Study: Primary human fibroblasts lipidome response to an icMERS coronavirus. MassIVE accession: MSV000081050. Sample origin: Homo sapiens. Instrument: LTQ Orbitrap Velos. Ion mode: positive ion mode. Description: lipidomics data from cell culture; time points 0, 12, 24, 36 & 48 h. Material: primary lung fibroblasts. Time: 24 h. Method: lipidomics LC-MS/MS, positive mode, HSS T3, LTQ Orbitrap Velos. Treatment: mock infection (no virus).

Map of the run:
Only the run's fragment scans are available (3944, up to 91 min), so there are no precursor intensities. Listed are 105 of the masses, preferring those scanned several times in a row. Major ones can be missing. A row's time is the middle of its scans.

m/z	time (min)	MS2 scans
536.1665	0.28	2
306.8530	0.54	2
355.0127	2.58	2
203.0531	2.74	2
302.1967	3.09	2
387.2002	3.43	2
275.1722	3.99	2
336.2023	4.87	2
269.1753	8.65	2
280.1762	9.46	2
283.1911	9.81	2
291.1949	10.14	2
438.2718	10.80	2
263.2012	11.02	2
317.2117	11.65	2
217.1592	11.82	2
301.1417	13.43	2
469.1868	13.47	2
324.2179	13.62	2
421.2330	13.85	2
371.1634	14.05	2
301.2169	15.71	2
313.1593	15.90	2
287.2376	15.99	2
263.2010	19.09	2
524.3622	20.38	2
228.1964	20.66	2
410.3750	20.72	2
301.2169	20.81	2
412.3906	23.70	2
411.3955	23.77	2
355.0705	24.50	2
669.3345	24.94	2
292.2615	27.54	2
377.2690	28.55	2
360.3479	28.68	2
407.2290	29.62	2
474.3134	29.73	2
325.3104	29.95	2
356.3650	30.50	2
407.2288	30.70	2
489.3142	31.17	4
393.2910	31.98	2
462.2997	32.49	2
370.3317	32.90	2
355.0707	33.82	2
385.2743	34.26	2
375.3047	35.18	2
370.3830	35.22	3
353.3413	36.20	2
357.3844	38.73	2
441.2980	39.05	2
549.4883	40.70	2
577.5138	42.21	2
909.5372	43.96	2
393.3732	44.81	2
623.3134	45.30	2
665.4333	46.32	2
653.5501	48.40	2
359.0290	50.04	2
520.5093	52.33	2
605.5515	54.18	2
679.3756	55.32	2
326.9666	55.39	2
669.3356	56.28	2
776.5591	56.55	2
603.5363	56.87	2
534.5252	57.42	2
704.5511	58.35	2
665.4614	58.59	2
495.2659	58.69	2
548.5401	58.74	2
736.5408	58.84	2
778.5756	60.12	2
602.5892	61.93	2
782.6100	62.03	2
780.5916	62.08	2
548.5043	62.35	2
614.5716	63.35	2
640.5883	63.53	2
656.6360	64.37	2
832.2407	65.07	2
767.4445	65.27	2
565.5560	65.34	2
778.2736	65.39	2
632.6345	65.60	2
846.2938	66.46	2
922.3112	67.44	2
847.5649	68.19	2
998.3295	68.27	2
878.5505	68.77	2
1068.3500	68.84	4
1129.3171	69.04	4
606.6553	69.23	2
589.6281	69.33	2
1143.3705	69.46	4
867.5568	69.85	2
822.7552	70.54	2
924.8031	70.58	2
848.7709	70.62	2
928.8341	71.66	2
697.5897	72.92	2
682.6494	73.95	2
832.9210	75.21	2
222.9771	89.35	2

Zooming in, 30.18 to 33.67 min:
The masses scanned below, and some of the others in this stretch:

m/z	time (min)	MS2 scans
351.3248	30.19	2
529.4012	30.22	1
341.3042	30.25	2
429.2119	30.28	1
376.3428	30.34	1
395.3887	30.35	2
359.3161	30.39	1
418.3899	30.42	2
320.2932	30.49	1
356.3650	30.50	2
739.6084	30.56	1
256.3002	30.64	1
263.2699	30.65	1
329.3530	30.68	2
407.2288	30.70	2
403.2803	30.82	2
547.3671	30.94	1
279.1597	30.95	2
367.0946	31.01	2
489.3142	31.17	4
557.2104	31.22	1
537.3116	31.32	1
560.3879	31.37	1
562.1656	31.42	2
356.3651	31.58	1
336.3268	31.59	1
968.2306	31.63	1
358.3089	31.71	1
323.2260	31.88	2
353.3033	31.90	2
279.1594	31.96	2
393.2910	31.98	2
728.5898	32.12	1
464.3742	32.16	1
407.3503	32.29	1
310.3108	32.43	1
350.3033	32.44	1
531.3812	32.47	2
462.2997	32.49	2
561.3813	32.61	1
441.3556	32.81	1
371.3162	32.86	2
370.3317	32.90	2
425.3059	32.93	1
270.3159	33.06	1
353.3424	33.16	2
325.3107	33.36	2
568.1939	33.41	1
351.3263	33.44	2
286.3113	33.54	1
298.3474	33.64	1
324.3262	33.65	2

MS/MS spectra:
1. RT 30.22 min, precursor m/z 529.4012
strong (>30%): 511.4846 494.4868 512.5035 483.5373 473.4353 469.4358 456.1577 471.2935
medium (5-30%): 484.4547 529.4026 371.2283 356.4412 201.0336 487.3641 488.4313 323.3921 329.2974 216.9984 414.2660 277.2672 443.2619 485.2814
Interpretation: Tentative composition C32H53N2O4+. A better scan would help confirm this. Much of the strong signal is not assigned to this ion.

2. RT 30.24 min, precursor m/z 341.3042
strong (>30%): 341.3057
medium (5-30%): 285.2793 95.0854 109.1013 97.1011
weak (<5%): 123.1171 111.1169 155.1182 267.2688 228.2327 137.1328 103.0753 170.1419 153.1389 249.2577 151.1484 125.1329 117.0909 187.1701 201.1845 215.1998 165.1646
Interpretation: Probably MG 18:0, C21H42O4, as [M+H-H2O]+.
Annotated peaks: m/z 95.0854 C7H11+; m/z 97.1011 C7H13+; m/z 103.0753 C5H11O2+; m/z 109.1013 C8H13+; m/z 111.1169 C8H15+; m/z 117.0909 C6H13O2+; m/z 123.1171 C9H15+; m/z 125.1329 C9H17+; m/z 137.1328 C10H17+; m/z 151.1484 C11H19+; m/z 165.1646 C12H21+; m/z 187.1701 C11H23O2+; m/z 201.1845 C12H25O2+; m/z 249.2577 C18H33+; m/z 267.2688 C18H35O+; m/z 285.2793 C18H37O2+; m/z 341.3057 C21H41O3+ (precursor)

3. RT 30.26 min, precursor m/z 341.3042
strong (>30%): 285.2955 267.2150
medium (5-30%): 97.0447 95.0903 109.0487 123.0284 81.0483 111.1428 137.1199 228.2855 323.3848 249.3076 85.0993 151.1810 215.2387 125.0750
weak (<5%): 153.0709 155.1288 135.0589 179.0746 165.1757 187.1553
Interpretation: Composition C21H41O3+; not identified further. A better scan would help confirm this. Much of the strong signal is not assigned to this ion.

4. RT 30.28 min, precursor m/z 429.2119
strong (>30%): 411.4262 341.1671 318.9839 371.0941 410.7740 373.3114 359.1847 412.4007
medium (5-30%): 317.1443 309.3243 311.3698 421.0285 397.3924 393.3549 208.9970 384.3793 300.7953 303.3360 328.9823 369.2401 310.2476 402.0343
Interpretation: Tentative composition C20H38NaO4S2+. Another ion of the same compound would help confirm this. Much of the strong signal is not assigned to this ion.

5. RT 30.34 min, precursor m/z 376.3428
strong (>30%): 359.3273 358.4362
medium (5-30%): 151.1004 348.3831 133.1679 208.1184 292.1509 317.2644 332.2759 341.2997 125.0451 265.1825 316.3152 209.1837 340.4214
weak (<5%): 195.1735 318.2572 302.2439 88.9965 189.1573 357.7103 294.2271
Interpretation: Tentative composition C21H46NO4+. A better scan would help confirm this. Much of the strong signal is not assigned to this ion.

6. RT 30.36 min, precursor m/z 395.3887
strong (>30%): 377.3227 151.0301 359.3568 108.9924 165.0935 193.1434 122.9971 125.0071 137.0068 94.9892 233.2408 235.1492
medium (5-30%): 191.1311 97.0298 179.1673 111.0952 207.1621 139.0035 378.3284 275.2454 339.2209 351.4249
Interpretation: Composition C26H51O2+; not identified further. A better scan would help confirm this. Much of the strong signal is not assigned to this ion.

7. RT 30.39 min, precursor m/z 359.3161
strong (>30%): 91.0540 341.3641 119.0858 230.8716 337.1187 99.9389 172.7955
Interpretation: Tentative composition C21H43O4+. A better scan would help confirm this.

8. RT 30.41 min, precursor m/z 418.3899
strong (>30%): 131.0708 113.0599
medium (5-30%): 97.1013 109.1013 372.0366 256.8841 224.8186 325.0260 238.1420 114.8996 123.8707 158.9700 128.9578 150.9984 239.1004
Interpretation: Fragments with one fitting formula: 131.0708 C6H11O3+, 113.0599 C6H9O2+, 109.1013 C8H13+, 97.1013 C7H13+. Candidate ion formulas, none certain: C24H52NO4+, score 0.24.

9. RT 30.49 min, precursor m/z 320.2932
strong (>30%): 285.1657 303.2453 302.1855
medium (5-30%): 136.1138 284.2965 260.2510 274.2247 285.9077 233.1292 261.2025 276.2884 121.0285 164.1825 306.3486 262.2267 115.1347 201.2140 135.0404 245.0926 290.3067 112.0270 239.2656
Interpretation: Tentative composition C19H39NNaO+. Another ion of the same compound would help confirm this. Much of the strong signal is not assigned to this ion.

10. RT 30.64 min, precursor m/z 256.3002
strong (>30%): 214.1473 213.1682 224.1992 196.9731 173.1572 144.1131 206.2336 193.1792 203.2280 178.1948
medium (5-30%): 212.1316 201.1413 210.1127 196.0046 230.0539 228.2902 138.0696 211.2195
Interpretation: Tentative composition C17H38N+. Much of the strong signal is not assigned to this ion.

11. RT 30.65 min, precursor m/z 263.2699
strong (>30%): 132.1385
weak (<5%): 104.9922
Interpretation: Tentative composition C14H35N2O2+.
Annotated peaks: m/z 132.1385 C7H18NO+

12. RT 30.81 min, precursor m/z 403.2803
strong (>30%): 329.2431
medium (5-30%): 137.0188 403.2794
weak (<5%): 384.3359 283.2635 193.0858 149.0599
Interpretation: Candidate ion formulas, none certain: C20H39N2O6+, score 0.63. Top candidate: [M+H]+ of C20H38N2O6. If C20H39N2O6+: fragments: 329.2431 C17H33N2O4+, 283.2635 C18H35O2+, 137.0188 C2H5N2O5+.

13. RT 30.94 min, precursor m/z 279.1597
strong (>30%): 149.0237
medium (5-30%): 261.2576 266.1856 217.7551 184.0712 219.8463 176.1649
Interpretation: C16H23O4+; most likely C16H22O4 as [M+H]+. No structure assigned. Class: Benzene and substituted derivatives.
Chance of each structure for C16H22O4 [M+H]+: Diisobutyl phthalate, CC(C)COC(=O)c1ccccc1C(=O)OCC(C)C: 29%; Dibutyl phthalate, CCCCOC(=O)c1ccccc1C(=O)OCCCC: 6%; Octyl hydrogen phthalate, CCCCCCCCOC(=O)c1ccccc1C(=O)O: 6%; 2-Methyl butyl propyl phthalate, CCCOC(=O)c1ccccc1C(=O)OCC(C)CC: 3%; other: 56%
Annotated peaks: m/z 149.0237 C8H5O3+

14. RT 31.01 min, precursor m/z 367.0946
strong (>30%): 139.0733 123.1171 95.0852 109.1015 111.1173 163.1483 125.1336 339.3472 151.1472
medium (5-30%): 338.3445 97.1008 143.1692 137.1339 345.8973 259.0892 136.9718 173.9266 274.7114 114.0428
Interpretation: Fragments with one fitting formula: 163.1483 C12H19+, 123.1171 C9H15+, 111.1173 C8H15+, 109.1015 C8H13+, 97.1008 C7H13+, 95.0852 C7H11+.

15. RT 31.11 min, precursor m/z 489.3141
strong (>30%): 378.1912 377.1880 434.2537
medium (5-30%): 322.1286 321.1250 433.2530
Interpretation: Composition C29H46O4P+; not identified further. A better scan would help confirm this. Much of the strong signal is not assigned to this ion.

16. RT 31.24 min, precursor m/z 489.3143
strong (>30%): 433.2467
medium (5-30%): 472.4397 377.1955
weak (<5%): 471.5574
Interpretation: Composition C29H46O4P+; not identified further. A better scan would help confirm this.

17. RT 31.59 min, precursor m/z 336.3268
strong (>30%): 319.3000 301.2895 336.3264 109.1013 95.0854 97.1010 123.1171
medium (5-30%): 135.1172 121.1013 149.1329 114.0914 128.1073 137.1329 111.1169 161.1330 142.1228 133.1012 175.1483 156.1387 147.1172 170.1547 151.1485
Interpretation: Tentatively the lipid FA 22:2 amide (C22H41NO, [M+H]+).
Annotated peaks: m/z 95.0854 C7H11+; m/z 97.1010 C7H13+; m/z 109.1013 C8H13+; m/z 111.1169 C8H15+; m/z 114.0914 C6H12NO+; m/z 121.1013 C9H13+; m/z 123.1171 C9H15+; m/z 128.1073 C7H14NO+; m/z 133.1012 C10H13+; m/z 135.1172 C10H15+; m/z 137.1329 C10H17+; m/z 142.1228 C8H16NO+; m/z 147.1172 C11H15+; m/z 149.1329 C11H17+; m/z 151.1485 C11H19+; m/z 156.1387 C9H18NO+; m/z 161.1330 C12H17+; m/z 170.1547 C10H20NO+; m/z 175.1483 C13H19+; m/z 301.2895 C22H37+; m/z 319.3000 C22H39O+; m/z 336.3264 C22H42NO+ (precursor)

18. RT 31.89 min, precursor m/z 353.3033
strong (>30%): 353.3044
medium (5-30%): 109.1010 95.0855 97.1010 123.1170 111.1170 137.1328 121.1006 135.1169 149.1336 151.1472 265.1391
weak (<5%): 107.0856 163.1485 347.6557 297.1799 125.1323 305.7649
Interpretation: Tentative composition C22H41O3+.
Annotated peaks: m/z 95.0855 C7H11+; m/z 97.1010 C7H13+; m/z 107.0856 C8H11+; m/z 109.1010 C8H13+; m/z 111.1170 C8H15+; m/z 121.1006 C9H13+; m/z 123.1170 C9H15+; m/z 125.1323 C9H17+; m/z 135.1169 C10H15+; m/z 137.1328 C10H17+; m/z 149.1336 C11H17+; m/z 163.1485 C12H19+; m/z 353.3044 C22H41O3+ (precursor)

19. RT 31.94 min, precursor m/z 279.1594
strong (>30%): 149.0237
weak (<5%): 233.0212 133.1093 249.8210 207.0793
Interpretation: C16H23O4+; most likely C16H22O4 as [M+H]+. No structure assigned. Class: Benzene and substituted derivatives.
Annotated peaks: m/z 149.0237 C8H5O3+

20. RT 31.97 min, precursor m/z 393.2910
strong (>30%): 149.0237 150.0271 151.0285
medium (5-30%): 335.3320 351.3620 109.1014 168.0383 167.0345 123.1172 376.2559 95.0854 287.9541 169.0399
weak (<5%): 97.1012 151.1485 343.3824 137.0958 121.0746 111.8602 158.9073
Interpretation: Fragments with one fitting formula: 123.1172 C9H15+, 109.1014 C8H13+, 95.0854 C7H11+.

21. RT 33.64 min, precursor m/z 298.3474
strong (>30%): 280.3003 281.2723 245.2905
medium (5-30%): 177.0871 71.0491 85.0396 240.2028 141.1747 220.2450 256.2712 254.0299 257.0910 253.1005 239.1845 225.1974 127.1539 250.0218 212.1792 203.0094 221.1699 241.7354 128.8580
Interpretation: Tentative composition C20H44N+. Much of the strong signal is not assigned to this ion.

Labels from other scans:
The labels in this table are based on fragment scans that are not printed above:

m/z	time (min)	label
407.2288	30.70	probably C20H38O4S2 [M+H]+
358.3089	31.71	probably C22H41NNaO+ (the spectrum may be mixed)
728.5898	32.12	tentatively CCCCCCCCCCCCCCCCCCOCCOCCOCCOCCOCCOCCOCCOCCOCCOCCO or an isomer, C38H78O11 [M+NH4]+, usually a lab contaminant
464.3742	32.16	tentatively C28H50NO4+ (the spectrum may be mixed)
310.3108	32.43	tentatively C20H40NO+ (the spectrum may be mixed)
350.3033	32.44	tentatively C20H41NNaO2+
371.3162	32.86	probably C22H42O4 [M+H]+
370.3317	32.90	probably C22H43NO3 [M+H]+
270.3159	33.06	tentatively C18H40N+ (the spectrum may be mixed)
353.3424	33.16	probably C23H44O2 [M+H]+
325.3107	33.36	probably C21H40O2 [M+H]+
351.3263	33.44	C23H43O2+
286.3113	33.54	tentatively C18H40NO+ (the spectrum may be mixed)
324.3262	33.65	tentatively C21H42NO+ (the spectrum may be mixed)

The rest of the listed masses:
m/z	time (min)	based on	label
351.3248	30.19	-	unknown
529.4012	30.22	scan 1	tentatively C32H53N2O4+ (the spectrum may be mixed)
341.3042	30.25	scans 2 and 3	likely MG 18:0, C21H42O4 [M+H-H2O]+
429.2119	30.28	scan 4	tentatively C20H38NaO4S2+ (the spectrum may be mixed)
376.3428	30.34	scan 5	tentatively C21H46NO4+ (the spectrum may be mixed)
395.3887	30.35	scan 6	probably C26H51O2+ (the spectrum may be mixed)
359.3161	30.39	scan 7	tentatively C21H43O4+
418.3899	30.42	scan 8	unknown
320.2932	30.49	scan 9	tentatively C19H39NNaO+ (the spectrum may be mixed)
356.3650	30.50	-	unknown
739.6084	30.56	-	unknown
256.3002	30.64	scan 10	tentatively C17H38N+ (the spectrum may be mixed)
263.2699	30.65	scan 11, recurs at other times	tentatively C14H35N2O2+ (perhaps background, or a peak's tail)
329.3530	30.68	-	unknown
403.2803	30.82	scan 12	unknown
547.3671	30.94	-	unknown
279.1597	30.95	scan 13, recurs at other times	probably C16H22O4 [M+H]+ (perhaps background, or a peak's tail)
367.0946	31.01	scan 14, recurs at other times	unknown (perhaps background, or a peak's tail)
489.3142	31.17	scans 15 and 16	probably C29H46O4P+ (the spectrum may be mixed)
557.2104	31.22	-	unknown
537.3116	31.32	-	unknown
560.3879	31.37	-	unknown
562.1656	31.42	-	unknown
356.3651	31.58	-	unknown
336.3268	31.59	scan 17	tentatively FA 22:2 amide, C22H41NO [M+H]+, usually a lab contaminant
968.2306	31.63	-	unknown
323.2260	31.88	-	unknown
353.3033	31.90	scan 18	tentatively C22H41O3+
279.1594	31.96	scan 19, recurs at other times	probably C16H22O4 [M+H]+ (perhaps background, or a peak's tail)
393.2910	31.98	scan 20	unknown
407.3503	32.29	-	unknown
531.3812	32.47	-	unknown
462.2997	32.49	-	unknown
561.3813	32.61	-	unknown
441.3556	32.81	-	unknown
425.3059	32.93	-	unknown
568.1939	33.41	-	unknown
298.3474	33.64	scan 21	tentatively C20H44N+ (the spectrum may be mixed)